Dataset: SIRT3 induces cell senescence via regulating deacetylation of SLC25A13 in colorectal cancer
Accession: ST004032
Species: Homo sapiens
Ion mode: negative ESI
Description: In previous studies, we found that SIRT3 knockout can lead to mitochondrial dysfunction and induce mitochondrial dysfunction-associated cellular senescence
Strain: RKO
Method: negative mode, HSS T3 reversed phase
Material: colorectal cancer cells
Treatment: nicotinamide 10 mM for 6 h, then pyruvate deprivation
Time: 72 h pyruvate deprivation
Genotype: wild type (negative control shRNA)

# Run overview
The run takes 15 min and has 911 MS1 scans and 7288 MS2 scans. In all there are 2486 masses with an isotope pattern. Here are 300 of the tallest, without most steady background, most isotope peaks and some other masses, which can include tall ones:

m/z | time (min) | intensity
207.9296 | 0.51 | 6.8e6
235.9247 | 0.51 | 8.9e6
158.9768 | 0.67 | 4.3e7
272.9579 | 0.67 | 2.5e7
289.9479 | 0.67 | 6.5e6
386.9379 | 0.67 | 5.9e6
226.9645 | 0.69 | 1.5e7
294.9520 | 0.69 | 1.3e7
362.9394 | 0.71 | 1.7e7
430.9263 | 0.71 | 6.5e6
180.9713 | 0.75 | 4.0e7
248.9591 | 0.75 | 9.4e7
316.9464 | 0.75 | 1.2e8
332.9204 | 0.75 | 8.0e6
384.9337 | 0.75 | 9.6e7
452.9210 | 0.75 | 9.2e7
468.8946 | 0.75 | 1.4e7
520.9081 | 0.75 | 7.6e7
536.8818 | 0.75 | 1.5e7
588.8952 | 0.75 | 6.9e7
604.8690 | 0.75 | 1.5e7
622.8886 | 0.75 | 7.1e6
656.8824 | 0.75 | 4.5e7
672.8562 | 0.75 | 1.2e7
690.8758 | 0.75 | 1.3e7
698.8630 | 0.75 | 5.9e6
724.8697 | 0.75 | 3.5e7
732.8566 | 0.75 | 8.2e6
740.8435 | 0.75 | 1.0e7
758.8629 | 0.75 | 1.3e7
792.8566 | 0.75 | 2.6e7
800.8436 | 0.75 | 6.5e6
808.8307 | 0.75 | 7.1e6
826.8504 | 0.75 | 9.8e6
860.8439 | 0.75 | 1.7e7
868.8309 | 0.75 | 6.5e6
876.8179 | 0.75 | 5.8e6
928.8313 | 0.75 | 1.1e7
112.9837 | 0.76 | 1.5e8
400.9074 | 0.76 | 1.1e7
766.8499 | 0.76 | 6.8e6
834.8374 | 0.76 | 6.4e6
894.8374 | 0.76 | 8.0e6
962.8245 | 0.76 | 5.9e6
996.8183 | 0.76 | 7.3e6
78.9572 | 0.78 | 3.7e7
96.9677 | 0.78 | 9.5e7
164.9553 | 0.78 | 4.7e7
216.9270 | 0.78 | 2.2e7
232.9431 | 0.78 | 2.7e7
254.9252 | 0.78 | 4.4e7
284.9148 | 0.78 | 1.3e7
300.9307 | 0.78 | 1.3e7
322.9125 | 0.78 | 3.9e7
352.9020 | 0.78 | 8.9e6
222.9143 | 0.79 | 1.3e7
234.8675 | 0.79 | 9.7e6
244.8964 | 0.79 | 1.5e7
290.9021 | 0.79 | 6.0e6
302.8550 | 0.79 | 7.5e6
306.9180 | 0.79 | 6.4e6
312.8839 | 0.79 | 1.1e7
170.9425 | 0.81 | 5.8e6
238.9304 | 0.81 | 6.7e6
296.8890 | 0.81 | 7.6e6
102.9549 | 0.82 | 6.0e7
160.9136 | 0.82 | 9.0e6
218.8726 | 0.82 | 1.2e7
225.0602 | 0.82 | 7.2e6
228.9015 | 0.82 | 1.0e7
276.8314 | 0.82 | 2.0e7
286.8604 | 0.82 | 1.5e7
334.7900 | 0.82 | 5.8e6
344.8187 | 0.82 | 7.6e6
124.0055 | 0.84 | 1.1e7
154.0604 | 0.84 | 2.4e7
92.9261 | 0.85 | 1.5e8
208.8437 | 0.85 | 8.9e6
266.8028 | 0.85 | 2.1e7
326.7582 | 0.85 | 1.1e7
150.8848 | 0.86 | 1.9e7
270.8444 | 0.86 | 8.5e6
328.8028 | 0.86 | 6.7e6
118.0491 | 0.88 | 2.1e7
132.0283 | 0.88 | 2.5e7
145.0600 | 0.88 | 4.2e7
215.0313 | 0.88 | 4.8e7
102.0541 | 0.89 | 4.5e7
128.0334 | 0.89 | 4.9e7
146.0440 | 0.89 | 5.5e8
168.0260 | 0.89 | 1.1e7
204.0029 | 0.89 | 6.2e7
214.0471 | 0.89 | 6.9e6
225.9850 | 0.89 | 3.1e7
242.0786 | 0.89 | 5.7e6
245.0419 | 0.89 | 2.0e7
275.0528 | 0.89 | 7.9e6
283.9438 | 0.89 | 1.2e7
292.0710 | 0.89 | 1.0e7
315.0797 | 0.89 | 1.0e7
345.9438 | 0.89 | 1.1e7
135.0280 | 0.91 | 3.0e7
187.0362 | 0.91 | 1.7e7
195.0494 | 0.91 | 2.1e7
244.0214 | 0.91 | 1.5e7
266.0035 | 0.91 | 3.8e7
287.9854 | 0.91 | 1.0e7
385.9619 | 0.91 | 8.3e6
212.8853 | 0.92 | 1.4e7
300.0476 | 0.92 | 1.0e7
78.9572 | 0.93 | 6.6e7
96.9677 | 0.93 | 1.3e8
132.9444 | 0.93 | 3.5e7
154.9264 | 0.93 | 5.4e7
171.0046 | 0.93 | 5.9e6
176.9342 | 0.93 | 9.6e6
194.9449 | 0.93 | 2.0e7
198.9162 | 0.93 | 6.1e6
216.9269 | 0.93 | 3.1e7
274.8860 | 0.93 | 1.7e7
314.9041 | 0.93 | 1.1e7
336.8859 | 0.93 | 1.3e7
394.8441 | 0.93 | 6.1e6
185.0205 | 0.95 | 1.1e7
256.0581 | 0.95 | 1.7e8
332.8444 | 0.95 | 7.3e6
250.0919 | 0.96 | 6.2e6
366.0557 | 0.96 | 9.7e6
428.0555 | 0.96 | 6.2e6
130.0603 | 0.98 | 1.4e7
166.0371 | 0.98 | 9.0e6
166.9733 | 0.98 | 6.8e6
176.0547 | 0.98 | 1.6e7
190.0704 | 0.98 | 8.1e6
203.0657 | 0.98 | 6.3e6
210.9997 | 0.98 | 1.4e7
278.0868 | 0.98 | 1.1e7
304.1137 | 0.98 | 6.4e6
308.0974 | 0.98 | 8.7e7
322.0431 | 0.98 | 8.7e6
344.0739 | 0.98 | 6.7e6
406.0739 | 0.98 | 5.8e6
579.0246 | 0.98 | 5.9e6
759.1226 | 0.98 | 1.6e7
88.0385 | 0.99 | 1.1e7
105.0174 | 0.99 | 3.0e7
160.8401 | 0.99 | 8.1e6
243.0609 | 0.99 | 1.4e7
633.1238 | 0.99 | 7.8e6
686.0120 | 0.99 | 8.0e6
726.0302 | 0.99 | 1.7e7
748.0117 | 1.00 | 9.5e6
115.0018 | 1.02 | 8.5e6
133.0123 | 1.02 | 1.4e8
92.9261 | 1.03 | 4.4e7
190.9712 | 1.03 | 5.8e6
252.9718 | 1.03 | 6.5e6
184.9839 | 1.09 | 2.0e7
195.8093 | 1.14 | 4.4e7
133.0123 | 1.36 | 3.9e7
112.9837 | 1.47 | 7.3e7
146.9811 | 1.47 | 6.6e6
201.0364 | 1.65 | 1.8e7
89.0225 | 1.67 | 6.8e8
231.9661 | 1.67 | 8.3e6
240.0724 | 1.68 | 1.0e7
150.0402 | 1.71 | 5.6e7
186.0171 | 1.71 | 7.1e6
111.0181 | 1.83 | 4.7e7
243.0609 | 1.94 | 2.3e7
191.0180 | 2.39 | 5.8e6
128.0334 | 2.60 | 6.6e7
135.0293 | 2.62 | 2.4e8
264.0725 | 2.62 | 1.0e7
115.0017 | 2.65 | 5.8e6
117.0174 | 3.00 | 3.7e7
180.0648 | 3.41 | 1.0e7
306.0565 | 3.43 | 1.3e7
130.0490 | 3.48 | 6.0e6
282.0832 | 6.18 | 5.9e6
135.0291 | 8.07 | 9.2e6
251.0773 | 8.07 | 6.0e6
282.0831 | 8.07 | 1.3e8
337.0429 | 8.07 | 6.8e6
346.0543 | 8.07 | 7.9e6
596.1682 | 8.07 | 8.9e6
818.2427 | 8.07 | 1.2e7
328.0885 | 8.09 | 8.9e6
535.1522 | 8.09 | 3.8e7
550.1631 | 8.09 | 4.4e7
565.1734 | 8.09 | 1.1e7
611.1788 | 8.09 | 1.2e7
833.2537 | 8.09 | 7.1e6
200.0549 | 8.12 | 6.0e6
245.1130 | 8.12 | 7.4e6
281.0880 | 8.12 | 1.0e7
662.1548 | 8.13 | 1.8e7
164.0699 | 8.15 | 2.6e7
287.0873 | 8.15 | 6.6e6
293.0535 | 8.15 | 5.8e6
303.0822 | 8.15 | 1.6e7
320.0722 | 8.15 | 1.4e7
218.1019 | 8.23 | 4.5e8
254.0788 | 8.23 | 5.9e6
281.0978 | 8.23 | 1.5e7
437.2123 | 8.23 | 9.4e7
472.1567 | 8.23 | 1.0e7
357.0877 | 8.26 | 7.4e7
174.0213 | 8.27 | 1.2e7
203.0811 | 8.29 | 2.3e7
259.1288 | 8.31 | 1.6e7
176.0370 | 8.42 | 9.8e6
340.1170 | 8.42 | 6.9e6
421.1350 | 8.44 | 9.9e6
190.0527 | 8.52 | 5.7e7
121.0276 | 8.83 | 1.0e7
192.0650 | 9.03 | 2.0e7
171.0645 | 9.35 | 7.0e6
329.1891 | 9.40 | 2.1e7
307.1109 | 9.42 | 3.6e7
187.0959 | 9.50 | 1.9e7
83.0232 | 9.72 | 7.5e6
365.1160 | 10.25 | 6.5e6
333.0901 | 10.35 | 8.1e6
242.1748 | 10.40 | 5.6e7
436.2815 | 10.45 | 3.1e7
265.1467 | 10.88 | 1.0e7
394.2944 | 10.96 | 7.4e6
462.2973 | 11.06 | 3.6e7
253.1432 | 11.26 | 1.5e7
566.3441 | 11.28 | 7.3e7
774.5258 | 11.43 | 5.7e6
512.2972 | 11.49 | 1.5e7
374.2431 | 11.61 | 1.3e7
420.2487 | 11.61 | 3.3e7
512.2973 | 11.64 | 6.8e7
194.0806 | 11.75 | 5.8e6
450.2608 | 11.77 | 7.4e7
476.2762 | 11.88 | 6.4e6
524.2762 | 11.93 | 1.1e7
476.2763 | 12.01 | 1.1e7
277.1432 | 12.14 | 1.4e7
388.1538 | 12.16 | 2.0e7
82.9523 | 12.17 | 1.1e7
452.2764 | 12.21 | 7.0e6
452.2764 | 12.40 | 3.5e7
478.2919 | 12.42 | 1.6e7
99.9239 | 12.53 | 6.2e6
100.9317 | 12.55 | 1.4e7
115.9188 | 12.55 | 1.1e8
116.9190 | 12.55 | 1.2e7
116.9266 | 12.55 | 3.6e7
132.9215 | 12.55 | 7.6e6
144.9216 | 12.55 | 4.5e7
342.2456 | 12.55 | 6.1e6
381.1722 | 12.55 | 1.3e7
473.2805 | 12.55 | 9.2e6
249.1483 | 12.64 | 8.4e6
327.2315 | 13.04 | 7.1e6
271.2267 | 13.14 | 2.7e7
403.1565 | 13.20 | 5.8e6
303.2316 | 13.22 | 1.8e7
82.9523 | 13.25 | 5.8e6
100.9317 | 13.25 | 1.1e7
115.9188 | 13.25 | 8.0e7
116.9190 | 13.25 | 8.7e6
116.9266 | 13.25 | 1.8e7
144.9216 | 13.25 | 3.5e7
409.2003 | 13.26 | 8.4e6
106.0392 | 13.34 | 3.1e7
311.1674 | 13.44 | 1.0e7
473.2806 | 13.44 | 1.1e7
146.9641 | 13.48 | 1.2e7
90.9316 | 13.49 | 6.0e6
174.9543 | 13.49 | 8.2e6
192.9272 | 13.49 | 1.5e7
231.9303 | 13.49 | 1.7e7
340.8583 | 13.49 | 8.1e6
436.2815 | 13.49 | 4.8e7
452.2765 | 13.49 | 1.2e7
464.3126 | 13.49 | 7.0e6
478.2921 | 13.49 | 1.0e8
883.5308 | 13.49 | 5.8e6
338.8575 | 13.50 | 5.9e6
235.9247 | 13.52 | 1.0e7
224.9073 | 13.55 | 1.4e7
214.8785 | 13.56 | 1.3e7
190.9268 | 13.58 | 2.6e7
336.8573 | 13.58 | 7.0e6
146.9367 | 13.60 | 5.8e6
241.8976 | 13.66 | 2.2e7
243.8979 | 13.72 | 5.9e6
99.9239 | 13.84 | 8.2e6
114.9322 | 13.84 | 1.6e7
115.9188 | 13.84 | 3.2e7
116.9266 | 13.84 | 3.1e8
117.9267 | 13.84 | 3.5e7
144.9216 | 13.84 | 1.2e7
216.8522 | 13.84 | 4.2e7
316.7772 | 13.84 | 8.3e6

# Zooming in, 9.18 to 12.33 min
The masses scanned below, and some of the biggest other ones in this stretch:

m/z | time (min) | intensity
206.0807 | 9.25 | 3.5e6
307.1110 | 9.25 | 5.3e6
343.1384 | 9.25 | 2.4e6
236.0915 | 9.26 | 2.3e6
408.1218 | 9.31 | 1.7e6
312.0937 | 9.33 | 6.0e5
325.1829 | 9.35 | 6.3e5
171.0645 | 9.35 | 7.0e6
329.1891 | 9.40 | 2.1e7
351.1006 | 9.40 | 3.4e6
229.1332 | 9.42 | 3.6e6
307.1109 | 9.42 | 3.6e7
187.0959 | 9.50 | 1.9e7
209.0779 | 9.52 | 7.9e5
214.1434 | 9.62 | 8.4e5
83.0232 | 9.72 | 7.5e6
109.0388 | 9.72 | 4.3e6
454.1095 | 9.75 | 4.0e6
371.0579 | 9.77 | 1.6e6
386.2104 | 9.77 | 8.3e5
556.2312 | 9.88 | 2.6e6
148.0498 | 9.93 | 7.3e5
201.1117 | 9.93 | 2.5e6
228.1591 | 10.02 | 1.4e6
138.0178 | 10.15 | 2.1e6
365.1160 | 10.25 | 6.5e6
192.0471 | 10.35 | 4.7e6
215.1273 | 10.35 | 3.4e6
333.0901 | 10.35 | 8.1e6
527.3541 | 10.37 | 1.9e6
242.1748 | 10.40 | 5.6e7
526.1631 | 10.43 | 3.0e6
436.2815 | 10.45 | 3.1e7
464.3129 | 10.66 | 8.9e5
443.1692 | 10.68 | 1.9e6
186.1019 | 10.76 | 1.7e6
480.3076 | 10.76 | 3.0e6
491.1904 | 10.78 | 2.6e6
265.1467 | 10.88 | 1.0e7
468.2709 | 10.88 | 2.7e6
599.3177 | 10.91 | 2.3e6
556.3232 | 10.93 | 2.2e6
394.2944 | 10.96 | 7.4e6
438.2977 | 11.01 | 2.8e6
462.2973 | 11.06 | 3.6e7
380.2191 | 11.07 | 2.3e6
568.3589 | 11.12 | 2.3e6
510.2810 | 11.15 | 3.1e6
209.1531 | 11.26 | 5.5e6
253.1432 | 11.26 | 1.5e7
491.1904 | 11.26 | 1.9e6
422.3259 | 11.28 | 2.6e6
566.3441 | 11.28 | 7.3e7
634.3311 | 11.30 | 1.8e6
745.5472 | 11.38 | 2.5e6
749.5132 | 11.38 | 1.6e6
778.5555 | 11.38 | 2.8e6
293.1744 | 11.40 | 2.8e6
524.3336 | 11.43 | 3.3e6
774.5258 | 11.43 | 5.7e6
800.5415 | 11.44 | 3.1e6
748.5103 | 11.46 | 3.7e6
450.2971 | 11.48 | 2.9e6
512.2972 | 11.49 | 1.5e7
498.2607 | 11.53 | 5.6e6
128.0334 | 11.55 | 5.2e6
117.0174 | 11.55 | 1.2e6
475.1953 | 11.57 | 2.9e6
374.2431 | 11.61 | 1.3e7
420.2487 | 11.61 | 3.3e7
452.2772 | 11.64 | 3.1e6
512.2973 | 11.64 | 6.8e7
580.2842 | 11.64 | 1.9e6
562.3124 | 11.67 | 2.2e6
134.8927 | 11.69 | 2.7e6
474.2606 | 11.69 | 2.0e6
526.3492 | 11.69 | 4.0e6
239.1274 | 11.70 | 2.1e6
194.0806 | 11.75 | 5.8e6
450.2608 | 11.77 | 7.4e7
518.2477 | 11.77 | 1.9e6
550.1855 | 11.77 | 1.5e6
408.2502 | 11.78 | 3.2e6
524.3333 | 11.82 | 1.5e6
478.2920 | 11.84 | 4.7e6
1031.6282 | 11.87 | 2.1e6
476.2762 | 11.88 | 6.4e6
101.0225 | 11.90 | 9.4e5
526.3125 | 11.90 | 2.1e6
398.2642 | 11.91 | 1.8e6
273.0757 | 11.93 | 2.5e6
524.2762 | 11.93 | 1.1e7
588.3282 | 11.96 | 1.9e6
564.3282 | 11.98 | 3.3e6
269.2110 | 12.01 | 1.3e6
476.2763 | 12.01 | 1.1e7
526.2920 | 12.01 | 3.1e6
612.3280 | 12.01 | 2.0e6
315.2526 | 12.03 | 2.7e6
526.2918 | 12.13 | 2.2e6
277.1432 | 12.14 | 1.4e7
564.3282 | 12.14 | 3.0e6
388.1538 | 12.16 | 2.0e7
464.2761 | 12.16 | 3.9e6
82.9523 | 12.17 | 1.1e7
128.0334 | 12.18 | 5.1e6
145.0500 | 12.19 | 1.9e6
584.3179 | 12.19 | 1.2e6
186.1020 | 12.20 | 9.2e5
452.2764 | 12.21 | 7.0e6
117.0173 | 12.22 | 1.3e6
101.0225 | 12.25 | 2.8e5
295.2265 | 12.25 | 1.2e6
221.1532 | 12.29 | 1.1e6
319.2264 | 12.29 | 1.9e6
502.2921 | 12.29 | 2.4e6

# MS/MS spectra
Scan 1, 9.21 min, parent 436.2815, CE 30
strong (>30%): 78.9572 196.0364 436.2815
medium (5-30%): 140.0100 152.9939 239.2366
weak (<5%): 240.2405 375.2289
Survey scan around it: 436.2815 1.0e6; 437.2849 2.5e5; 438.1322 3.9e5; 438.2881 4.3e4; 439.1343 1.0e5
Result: Ion formula C21H43NO6P-; adduct and structure open. Likely class: Glycerophospholipids.

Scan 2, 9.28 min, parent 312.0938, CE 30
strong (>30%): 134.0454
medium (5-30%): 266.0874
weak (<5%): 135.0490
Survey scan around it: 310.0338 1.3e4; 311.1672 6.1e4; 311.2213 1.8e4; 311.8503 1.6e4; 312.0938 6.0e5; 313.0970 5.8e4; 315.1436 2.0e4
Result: Ion formula C11H14N5O6-; adduct and structure open.

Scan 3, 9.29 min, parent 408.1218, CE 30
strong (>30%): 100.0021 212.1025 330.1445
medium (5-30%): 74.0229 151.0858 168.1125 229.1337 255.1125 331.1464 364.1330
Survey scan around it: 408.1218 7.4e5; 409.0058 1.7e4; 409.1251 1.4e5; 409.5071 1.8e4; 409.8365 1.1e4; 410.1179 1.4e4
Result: Likely formula C18H23N3O6S ([M-H]-, ion C18H22N3O6S-). Some main peaks are unassigned, so the spectrum may be mixed.

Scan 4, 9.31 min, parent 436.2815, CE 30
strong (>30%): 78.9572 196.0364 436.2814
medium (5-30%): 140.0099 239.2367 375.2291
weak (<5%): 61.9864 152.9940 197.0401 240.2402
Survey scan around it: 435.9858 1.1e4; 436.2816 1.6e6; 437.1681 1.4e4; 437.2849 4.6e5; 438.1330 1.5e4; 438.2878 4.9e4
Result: Ion formula C21H43NO6P-; adduct and structure open.

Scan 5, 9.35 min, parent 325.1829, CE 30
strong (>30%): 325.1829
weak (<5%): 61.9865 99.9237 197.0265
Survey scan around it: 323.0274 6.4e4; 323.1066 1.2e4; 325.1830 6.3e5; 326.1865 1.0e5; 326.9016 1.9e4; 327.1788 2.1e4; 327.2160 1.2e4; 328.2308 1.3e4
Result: Ion formula C18H29O3S-; adduct and structure open. Likely class: Benzene and substituted derivatives.

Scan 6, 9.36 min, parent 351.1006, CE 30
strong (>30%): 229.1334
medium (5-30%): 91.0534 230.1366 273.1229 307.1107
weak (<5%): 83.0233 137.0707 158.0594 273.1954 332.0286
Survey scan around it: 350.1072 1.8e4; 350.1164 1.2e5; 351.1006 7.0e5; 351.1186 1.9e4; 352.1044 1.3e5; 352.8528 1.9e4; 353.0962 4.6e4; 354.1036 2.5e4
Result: Likely formula C16H20N2O5S ([M-H]-, ion C16H19N2O5S-).
Structure candidates for C16H20N2O5S [M-H]-, most likely first:
Benzylpenicilloic acid, CC1(C)SC(C(NC(=O)Cc2ccccc2)C(=O)O)NC1C(=O)O (41%)
CC(C)(S)C(NC=C(NC(=O)Cc1ccccc1)C(=O)O)C(=O)O (7%)
CC1(C)SC(CNC(=O)C(C(=O)O)c2ccccc2)NC1C(=O)O (in silico) (5%)
other (47%)

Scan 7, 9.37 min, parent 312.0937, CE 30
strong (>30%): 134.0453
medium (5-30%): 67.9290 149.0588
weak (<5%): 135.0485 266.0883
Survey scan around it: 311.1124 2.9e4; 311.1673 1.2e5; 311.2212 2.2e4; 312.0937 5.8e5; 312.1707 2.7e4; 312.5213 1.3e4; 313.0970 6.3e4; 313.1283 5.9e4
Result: Ion formula C11H14N5O6-; adduct and structure open. Likely class: Purine nucleosides.

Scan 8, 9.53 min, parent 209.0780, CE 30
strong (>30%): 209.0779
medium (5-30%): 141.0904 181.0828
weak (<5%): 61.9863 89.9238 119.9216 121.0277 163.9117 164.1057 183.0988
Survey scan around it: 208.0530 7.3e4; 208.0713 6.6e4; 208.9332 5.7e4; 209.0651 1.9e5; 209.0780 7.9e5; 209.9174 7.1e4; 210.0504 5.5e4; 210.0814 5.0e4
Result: Neutral losses: CO to 181.0828.

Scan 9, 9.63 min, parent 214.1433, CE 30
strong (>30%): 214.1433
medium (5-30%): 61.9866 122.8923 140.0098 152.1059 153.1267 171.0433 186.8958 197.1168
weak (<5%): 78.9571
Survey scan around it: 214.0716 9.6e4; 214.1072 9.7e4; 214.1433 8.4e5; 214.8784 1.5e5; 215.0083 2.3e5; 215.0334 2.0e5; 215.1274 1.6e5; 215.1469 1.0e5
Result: Ion formula probably C11H20NO3-.

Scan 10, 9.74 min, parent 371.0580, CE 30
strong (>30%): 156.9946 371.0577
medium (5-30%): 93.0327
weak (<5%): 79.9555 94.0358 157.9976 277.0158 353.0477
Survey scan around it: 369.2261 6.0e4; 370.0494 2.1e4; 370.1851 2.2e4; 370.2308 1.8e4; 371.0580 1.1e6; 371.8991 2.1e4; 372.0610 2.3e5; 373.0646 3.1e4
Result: [M-H]- of C19H16O6S; best candidate, uncertain: 2-[hydroxy-bis(4-hydroxyphenyl)methyl]benzenesulfonic acid, O=S(=O)(O)c1ccccc1C(O)(c1ccc(O)cc1)c1ccc(O)cc1.
Structure candidates for C19H16O6S [M-H]-, most likely first:
2-[hydroxy-bis(4-hydroxyphenyl)methyl]benzenesulfonic acid, O=S(=O)(O)c1ccccc1C(O)(c1ccc(O)cc1)c1ccc(O)cc1 (59%)
other (41%)

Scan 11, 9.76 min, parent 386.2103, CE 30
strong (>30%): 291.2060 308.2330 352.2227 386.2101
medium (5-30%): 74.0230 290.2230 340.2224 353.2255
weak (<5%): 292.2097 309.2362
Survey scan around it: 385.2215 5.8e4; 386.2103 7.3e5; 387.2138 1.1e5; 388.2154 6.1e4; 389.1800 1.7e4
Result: Tentative formulas, best first: C18H32N3O4S- 0.84. If right, neutral C18H33N3O4S, [M-H]-. Neutral losses: H2S to 352.2227.

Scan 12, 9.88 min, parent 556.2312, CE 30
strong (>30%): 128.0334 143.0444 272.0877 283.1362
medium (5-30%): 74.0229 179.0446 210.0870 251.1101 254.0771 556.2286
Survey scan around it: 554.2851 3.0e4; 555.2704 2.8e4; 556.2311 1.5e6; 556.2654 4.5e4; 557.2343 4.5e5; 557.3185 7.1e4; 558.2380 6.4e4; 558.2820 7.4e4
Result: Ion formula C25H38N3O9S-; adduct and structure open. Likely class: Carboxylic acids and derivatives.

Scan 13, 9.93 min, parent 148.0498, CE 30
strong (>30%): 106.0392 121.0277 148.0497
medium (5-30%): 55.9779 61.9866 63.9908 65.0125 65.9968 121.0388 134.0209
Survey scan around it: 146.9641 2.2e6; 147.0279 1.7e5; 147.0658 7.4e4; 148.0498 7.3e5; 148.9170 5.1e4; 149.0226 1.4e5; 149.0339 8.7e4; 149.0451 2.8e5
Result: Neutral losses: HCN to 121.0388, C2H2O to 106.0392.

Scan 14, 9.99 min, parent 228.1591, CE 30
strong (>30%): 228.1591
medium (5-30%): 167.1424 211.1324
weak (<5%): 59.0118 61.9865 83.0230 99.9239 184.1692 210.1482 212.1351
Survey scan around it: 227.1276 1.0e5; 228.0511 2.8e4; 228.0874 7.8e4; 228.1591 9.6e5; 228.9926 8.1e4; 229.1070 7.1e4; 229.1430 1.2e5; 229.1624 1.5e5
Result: Likely formula C12H23NO3 ([M-H]-, ion C12H22NO3-). Likely class: Fatty Acyls.
Structure candidates for C12H23NO3 [M-H]-, most likely first:
12-amino-12-oxododecanoic acid, NC(=O)CCCCCCCCCCC(=O)O (in silico) (12%)
other (88%)

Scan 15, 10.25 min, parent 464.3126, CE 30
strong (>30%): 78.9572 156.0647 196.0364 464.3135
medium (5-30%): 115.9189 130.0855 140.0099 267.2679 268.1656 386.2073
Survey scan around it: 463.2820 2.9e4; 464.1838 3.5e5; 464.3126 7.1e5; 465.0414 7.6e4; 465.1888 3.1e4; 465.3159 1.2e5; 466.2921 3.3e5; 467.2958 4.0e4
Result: Ion formula C23H47NO6P-; adduct and structure open.

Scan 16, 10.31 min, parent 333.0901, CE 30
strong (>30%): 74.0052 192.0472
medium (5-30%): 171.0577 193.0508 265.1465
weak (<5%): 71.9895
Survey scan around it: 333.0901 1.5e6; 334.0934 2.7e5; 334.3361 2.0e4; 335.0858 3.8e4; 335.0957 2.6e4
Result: Level 2: Penicillin G | C16H18N2O4S | [M-H]- | CC1(C)SC2C(NC(=O)Cc3ccccc3)C(=O)N2C1C(=O)O

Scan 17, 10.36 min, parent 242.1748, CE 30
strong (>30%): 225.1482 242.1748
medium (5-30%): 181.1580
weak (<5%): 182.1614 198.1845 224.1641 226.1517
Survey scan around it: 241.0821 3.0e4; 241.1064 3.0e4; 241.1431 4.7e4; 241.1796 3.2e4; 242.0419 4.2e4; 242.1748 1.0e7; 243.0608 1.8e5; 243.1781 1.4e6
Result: Ion formula C13H24NO3-; adduct and structure open. Likely class: Fatty Acyls.

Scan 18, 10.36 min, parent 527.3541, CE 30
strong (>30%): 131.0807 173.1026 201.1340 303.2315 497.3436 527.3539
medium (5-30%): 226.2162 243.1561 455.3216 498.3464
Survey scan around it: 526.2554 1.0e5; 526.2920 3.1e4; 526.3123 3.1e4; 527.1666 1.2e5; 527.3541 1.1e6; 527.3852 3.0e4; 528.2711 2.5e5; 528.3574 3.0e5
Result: Likely formula C25H48N6O6 ([M-H]-, ion C25H47N6O6-).
Structure candidates for C25H48N6O6 [M-H]-, most likely first:
CCCCCCCCCCCCCC(=O)NC(CO)C(=O)NCC(=O)NC(CCCNC(=N)N)C(=O)O (in silico) (8%)
CCCCCCCCCCCCCC(=O)NCC(=O)NC(CO)C(=O)NC(CCCNC(=N)N)C(=O)O (in silico) (8%)
other (84%)

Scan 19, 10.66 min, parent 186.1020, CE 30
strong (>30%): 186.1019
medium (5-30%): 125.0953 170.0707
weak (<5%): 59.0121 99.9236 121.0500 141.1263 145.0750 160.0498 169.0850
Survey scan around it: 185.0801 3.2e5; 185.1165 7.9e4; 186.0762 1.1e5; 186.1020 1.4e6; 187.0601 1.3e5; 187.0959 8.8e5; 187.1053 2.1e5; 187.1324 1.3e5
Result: Unknown.

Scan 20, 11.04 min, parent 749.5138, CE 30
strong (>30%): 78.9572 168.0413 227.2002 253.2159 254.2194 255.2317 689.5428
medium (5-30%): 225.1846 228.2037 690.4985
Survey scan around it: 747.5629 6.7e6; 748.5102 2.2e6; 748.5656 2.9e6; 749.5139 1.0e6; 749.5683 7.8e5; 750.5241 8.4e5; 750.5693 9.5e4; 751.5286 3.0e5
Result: [M+HCOO]- of PC 30:1, C38H74NO8P. What was isolated is the M+1 isotope of that ion.

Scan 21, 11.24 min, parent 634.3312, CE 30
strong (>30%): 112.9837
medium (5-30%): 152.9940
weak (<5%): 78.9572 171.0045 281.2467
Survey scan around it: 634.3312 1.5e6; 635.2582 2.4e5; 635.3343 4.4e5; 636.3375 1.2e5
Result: Ion formula probably C28H54NNaO11P-. This ion alone may not settle the call. Some main peaks are unassigned, so the spectrum may be mixed.

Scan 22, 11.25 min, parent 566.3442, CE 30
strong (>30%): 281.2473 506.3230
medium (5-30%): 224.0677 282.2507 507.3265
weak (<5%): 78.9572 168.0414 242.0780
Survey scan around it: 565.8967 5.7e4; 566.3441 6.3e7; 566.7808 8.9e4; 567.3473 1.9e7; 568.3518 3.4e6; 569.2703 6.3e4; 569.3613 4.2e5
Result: Level 3: LPC 18:1 | C26H52NO7P | [M+HCOO]-.

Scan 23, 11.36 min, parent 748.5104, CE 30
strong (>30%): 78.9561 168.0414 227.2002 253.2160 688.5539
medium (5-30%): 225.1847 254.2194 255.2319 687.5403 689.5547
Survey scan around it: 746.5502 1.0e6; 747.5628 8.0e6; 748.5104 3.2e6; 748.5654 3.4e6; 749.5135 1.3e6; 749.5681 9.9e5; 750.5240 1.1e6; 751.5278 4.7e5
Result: Ion formula C39H75NO10P-; adduct and structure open. The spectrum may be mixed.

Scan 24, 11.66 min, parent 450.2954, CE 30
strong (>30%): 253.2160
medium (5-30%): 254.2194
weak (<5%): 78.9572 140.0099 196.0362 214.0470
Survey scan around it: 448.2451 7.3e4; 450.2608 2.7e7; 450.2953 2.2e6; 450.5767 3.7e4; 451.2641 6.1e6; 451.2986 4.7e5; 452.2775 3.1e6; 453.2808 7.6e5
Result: Likely the lipid LPE O-17:1 (C22H46NO6P, [M-H]-). This scan alone may not settle the call. The spectrum may be mixed.

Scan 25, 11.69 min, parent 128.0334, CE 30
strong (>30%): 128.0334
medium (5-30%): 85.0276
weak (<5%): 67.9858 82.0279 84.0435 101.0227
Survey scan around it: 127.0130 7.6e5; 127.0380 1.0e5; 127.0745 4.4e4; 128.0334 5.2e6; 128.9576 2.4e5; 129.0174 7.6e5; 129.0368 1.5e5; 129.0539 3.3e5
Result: Neutral losses: HCN to 101.0227, HNCO to 85.0276.

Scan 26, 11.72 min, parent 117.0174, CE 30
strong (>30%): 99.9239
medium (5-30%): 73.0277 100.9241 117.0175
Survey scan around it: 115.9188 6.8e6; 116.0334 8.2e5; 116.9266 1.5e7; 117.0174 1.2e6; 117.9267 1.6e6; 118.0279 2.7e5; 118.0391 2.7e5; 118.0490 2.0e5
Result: Likely inorganic or metal-containing ion. The spectrum may be mixed.

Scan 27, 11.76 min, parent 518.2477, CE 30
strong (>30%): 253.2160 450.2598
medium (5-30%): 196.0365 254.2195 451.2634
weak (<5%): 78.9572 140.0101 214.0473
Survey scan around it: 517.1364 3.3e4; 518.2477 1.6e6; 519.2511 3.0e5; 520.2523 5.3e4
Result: Tentatively the lipid LPE 16:1 (C21H42NO7P, [M-H+HCOONa]-). This ion alone may not settle the call.

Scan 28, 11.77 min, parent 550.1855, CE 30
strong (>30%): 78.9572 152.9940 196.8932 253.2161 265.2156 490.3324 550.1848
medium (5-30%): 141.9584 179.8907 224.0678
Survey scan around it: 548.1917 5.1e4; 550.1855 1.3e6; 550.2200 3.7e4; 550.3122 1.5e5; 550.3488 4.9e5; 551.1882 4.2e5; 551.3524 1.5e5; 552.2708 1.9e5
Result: Unknown.

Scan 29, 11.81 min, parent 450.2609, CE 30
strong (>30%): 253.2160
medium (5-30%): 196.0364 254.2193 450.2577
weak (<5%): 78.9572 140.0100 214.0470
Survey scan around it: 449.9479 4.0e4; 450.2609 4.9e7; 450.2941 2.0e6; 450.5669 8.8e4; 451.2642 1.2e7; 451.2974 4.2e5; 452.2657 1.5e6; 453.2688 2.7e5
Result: Comes out with scan 27, and together they fit one molecule, C21H42NO7P, as [M-H+HCOONa]- there and [M-H]- here. Level 3: LPE 16:1 | C21H42NO7P | [M-H]-.

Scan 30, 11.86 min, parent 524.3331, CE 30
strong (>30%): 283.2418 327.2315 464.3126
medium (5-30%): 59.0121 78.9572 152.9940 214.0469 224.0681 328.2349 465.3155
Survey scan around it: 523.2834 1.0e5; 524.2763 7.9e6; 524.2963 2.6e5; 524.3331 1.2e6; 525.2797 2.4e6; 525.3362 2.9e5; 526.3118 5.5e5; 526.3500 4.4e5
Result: Ion formula C25H51NO8P-; adduct and structure open. Likely class: Glycerophospholipids. This scan alone may not settle the call. The spectrum may be mixed.

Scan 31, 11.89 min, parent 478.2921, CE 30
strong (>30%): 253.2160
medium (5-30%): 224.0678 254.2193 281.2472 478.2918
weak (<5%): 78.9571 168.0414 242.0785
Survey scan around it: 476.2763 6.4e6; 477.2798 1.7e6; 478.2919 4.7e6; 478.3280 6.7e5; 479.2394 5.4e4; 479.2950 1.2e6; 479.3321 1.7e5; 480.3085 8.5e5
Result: Likely formula C23H46NO7P ([M-H]-, ion C23H45NO7P-). Likely class: Glycerophospholipids.

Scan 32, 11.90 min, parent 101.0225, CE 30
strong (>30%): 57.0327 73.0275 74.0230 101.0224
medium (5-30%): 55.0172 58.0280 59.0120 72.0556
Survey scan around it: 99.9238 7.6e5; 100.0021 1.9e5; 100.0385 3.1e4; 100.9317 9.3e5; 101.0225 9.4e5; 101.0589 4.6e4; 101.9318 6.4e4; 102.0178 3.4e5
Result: Neutral losses: CO to 73.0275, C2H2O to 59.0120, CO2 to 57.0327. The spectrum may be mixed.

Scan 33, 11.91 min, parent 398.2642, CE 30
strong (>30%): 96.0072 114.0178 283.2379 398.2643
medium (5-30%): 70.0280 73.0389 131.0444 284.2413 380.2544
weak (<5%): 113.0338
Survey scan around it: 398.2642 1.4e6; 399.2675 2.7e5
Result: Ion formula C20H36N3O5-; adduct and structure open. This scan alone may not settle the call.

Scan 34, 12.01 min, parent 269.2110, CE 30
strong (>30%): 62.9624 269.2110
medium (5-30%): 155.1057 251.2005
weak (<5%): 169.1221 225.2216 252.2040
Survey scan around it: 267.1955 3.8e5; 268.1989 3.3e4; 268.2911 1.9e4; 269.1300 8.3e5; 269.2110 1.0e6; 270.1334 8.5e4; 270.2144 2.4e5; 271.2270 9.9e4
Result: Ion formula C16H29O3-; adduct and structure open.

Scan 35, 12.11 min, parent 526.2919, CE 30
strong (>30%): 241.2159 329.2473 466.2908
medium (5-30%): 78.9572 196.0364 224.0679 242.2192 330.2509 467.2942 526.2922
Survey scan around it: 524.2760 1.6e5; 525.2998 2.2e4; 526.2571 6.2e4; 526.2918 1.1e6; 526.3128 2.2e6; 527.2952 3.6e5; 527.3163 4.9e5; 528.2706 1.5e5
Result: Likely the lipid LPE 22:5 (C27H46NO7P, [M-H]-). This scan alone may not settle the call. The spectrum may be mixed.

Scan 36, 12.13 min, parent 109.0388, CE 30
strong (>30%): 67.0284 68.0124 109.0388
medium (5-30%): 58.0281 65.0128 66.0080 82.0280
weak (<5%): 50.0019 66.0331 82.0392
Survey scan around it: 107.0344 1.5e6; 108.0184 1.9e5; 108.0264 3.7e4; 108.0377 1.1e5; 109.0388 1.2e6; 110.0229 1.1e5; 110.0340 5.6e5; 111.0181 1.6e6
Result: Neutral losses: HCN to 82.0280, C2H2O to 67.0284.

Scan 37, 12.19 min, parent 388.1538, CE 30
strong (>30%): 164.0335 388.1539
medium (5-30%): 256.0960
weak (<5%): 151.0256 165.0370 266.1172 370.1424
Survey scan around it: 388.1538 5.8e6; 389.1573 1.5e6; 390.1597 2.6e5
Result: Likely formula C24H23NO4 ([M-H]-, ion C24H22NO4-). This scan alone may not settle the call.

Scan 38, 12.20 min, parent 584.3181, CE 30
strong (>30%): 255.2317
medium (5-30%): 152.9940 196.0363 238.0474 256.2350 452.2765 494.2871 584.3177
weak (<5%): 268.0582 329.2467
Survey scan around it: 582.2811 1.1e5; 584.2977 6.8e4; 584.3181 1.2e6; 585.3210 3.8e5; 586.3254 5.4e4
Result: Likely formula C26H52NO11P ([M-H]-, ion C26H51NO11P-).
Structure candidates for C26H52NO11P [M-H]-, most likely first:
CCCCCCCCCCCCCCCC(=O)OCC(COP(=O)(O)OCCN)OC1OCC(O)C(O)C1O (in silico) (11%)
other (89%)

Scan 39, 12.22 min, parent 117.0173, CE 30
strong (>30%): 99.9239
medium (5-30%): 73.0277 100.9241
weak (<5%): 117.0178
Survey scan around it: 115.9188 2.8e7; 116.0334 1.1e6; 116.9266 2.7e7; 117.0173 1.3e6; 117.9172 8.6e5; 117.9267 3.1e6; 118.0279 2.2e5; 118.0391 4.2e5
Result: Likely inorganic or metal-containing ion. The spectrum may be mixed.

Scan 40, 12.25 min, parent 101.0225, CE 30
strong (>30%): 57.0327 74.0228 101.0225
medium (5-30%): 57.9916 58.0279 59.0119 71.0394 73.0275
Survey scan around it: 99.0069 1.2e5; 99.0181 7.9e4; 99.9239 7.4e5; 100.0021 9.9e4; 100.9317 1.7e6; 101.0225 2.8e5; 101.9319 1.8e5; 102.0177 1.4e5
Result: Neutral losses: CO to 73.0275, CO2 to 57.0327. The spectrum may be mixed.

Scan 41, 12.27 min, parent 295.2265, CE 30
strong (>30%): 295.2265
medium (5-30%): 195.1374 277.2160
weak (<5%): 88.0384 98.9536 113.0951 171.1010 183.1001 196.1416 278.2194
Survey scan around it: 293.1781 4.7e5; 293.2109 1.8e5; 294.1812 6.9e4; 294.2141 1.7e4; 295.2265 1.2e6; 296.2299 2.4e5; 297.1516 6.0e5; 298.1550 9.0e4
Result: Tentatively the lipid FA 18:2;O (C18H32O3, [M-H]-).

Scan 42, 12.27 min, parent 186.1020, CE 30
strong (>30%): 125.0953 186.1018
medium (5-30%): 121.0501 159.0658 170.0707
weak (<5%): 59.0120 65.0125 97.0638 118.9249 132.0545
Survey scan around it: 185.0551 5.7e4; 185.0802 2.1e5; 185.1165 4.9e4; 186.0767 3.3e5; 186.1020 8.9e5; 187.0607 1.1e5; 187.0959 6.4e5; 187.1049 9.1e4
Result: Unknown.

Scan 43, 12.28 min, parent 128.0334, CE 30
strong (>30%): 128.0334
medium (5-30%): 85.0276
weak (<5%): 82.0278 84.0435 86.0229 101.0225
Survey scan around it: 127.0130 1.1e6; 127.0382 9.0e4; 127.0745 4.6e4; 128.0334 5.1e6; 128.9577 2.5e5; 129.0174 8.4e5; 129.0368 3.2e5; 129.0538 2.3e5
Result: Neutral losses: HCN to 101.0225, HNCO to 85.0276.

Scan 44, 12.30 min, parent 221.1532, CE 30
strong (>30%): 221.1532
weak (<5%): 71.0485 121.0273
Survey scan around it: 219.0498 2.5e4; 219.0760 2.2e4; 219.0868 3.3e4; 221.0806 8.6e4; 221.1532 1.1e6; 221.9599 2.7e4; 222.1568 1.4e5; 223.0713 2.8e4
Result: Ion formula C14H21O2-; adduct and structure open. May be an in-source fragment.

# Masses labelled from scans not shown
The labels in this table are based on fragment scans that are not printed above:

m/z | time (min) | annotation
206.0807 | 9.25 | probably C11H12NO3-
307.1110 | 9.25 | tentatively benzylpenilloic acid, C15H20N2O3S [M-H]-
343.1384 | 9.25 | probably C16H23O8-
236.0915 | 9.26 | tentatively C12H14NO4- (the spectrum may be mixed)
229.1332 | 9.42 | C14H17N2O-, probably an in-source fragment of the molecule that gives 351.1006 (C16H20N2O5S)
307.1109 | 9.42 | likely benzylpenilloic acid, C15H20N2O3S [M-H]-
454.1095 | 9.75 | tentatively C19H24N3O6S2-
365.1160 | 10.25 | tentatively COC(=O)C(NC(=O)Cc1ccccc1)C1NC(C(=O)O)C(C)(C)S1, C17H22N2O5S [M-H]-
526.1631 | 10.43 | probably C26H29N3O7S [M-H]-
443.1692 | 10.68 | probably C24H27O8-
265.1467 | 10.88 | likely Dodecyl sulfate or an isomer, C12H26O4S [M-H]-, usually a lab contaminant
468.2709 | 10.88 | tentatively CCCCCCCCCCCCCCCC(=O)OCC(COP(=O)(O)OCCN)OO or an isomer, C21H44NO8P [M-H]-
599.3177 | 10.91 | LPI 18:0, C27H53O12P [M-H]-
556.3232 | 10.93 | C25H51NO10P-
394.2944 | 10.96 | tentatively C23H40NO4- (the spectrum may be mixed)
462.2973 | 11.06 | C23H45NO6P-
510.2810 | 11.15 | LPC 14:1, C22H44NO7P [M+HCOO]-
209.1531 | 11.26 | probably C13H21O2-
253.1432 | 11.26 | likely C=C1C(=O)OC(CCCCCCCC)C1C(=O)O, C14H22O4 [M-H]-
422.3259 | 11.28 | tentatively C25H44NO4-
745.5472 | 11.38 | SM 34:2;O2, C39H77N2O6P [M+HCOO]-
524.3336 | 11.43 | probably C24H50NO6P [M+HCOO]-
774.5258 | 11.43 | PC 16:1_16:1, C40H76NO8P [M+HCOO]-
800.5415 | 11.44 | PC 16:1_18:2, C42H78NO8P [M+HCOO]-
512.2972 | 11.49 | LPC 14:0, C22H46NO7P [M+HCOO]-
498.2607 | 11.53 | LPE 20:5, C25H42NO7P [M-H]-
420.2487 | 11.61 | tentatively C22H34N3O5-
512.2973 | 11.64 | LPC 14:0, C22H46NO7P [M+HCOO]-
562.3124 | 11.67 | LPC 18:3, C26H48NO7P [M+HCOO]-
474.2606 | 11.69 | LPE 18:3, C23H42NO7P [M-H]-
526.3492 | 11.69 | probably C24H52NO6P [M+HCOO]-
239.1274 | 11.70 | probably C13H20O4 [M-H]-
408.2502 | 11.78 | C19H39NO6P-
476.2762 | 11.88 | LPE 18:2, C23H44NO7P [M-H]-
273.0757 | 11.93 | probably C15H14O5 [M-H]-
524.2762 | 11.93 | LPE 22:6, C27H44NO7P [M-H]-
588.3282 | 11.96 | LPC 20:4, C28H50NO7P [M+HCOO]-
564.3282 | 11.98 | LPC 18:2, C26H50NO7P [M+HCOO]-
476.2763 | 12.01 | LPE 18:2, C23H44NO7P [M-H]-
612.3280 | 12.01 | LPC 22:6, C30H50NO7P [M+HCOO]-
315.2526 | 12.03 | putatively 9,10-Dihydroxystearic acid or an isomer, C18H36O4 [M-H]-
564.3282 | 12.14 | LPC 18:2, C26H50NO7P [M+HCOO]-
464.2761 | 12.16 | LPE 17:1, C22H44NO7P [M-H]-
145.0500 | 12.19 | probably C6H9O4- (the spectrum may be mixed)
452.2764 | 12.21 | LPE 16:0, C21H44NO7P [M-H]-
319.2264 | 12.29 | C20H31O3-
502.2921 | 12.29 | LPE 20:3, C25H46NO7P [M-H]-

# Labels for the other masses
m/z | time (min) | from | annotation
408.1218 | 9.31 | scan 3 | probably C18H23N3O6S [M-H]- (the spectrum may be mixed)
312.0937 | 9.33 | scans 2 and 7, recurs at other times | C11H14N5O6- (perhaps background, or a peak's tail)
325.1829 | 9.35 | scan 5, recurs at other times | C18H29O3S- (perhaps background, or a peak's tail)
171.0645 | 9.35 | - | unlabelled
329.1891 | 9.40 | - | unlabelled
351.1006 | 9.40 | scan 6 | probably C16H20N2O5S [M-H]-
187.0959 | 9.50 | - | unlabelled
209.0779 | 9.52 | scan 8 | unlabelled
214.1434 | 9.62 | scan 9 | tentatively C11H20NO3-
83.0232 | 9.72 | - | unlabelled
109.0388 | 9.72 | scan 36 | unlabelled
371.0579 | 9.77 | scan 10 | tentatively 2-[hydroxy-bis(4-hydroxyphenyl)methyl]benzenesulfonic acid, C19H16O6S [M-H]-, usually a lab contaminant
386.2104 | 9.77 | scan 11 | unlabelled
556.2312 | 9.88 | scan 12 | C25H38N3O9S-
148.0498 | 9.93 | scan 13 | unlabelled
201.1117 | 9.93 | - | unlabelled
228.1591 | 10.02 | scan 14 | probably C12H23NO3 [M-H]-
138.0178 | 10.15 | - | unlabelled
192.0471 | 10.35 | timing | probably an in-source fragment of the molecule that gives 333.0901 (putatively Penicillin G)
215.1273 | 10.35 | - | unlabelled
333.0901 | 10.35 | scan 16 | putatively Penicillin G, C16H18N2O4S [M-H]-
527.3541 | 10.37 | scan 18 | probably C25H48N6O6 [M-H]-
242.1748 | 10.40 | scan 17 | C13H24NO3-
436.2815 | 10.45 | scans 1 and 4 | C21H43NO6P-
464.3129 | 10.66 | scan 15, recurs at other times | C23H47NO6P- (perhaps background, or a peak's tail)
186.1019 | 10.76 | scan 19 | unlabelled
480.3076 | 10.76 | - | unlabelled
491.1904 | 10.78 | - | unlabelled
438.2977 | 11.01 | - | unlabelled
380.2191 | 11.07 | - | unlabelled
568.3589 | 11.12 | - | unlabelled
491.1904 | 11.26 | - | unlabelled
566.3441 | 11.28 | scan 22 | LPC 18:1, C26H52NO7P [M+HCOO]-
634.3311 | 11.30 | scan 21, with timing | probably [M+HCOO+HCOONa]- of the molecule that gives 566.3441 (LPC 18:1)
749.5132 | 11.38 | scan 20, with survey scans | probably an isotope peak of 748.5103
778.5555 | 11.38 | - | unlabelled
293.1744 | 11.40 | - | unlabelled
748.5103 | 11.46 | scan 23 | C39H75NO10P- (the spectrum may be mixed)
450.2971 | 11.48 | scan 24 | likely LPE O-17:1, C22H46NO6P [M-H]- (the spectrum may be mixed)
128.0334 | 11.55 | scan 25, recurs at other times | unlabelled (perhaps background, or a peak's tail)
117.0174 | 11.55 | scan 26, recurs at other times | probably an inorganic or metal-containing ion (perhaps background, or a peak's tail)
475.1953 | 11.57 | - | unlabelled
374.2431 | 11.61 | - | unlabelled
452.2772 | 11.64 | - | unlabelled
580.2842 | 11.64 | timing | probably [M+HCOO+HCOONa]- of the molecule that gives 512.2973 (LPC 14:0)
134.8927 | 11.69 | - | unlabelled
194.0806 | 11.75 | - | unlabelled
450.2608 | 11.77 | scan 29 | LPE 16:1, C21H42NO7P [M-H]-
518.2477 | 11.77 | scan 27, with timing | probably [M-H+HCOONa]- of the molecule that gives 450.2608 (LPE 16:1)
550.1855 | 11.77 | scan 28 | unlabelled
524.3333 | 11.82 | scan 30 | probably C25H51NO8P- (the spectrum may be mixed)
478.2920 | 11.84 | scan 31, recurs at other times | probably C23H46NO7P [M-H]- (perhaps background, or a peak's tail)
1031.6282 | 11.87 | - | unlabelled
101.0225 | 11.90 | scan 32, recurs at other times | unlabelled (perhaps background, or a peak's tail)
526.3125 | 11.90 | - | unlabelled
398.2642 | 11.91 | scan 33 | probably C20H36N3O5-
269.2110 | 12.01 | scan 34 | probably C16H29O3-
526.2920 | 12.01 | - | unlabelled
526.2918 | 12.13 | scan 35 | likely LPE 22:5, C27H46NO7P [M-H]- (the spectrum may be mixed)
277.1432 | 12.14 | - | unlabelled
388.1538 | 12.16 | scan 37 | probably C24H23NO4 [M-H]-
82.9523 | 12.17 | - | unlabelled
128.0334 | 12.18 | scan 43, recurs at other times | unlabelled (perhaps background, or a peak's tail)
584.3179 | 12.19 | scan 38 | probably C26H52NO11P [M-H]-
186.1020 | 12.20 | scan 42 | unlabelled
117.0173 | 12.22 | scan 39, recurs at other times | probably an inorganic or metal-containing ion (perhaps background, or a peak's tail)
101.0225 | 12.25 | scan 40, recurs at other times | unlabelled (perhaps background, or a peak's tail)
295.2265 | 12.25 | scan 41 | tentatively FA 18:2;O, C18H32O3 [M-H]-
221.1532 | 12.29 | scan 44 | probably C14H21O2-

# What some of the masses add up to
- At 9.40 min, 2 masses probably come from one molecule, C16H20N2O5S: 351.1006 [M-H]- and 229.1332 fragment.
- At 10.35 min, 2 masses probably come from one molecule, putatively Penicillin G (C16H18N2O4S): 333.0901 [M-H]- and 192.0471 fragment.
- At 11.28 min, 2 masses probably come from one molecule, LPC 18:1 (C26H52NO7P): 566.3441 [M+HCOO]- and 634.3311 [M+HCOO+HCOONa]-.
- At 11.64 min, 2 masses probably come from one molecule, LPC 14:0 (C22H46NO7P): 512.2973 [M+HCOO]- and 580.2842 [M+HCOO+HCOONa]-.
- At 11.77 min, 2 masses probably come from one molecule, LPE 16:1 (C21H42NO7P): 450.2608 [M-H]- and 518.2477 [M-H+HCOONa]-.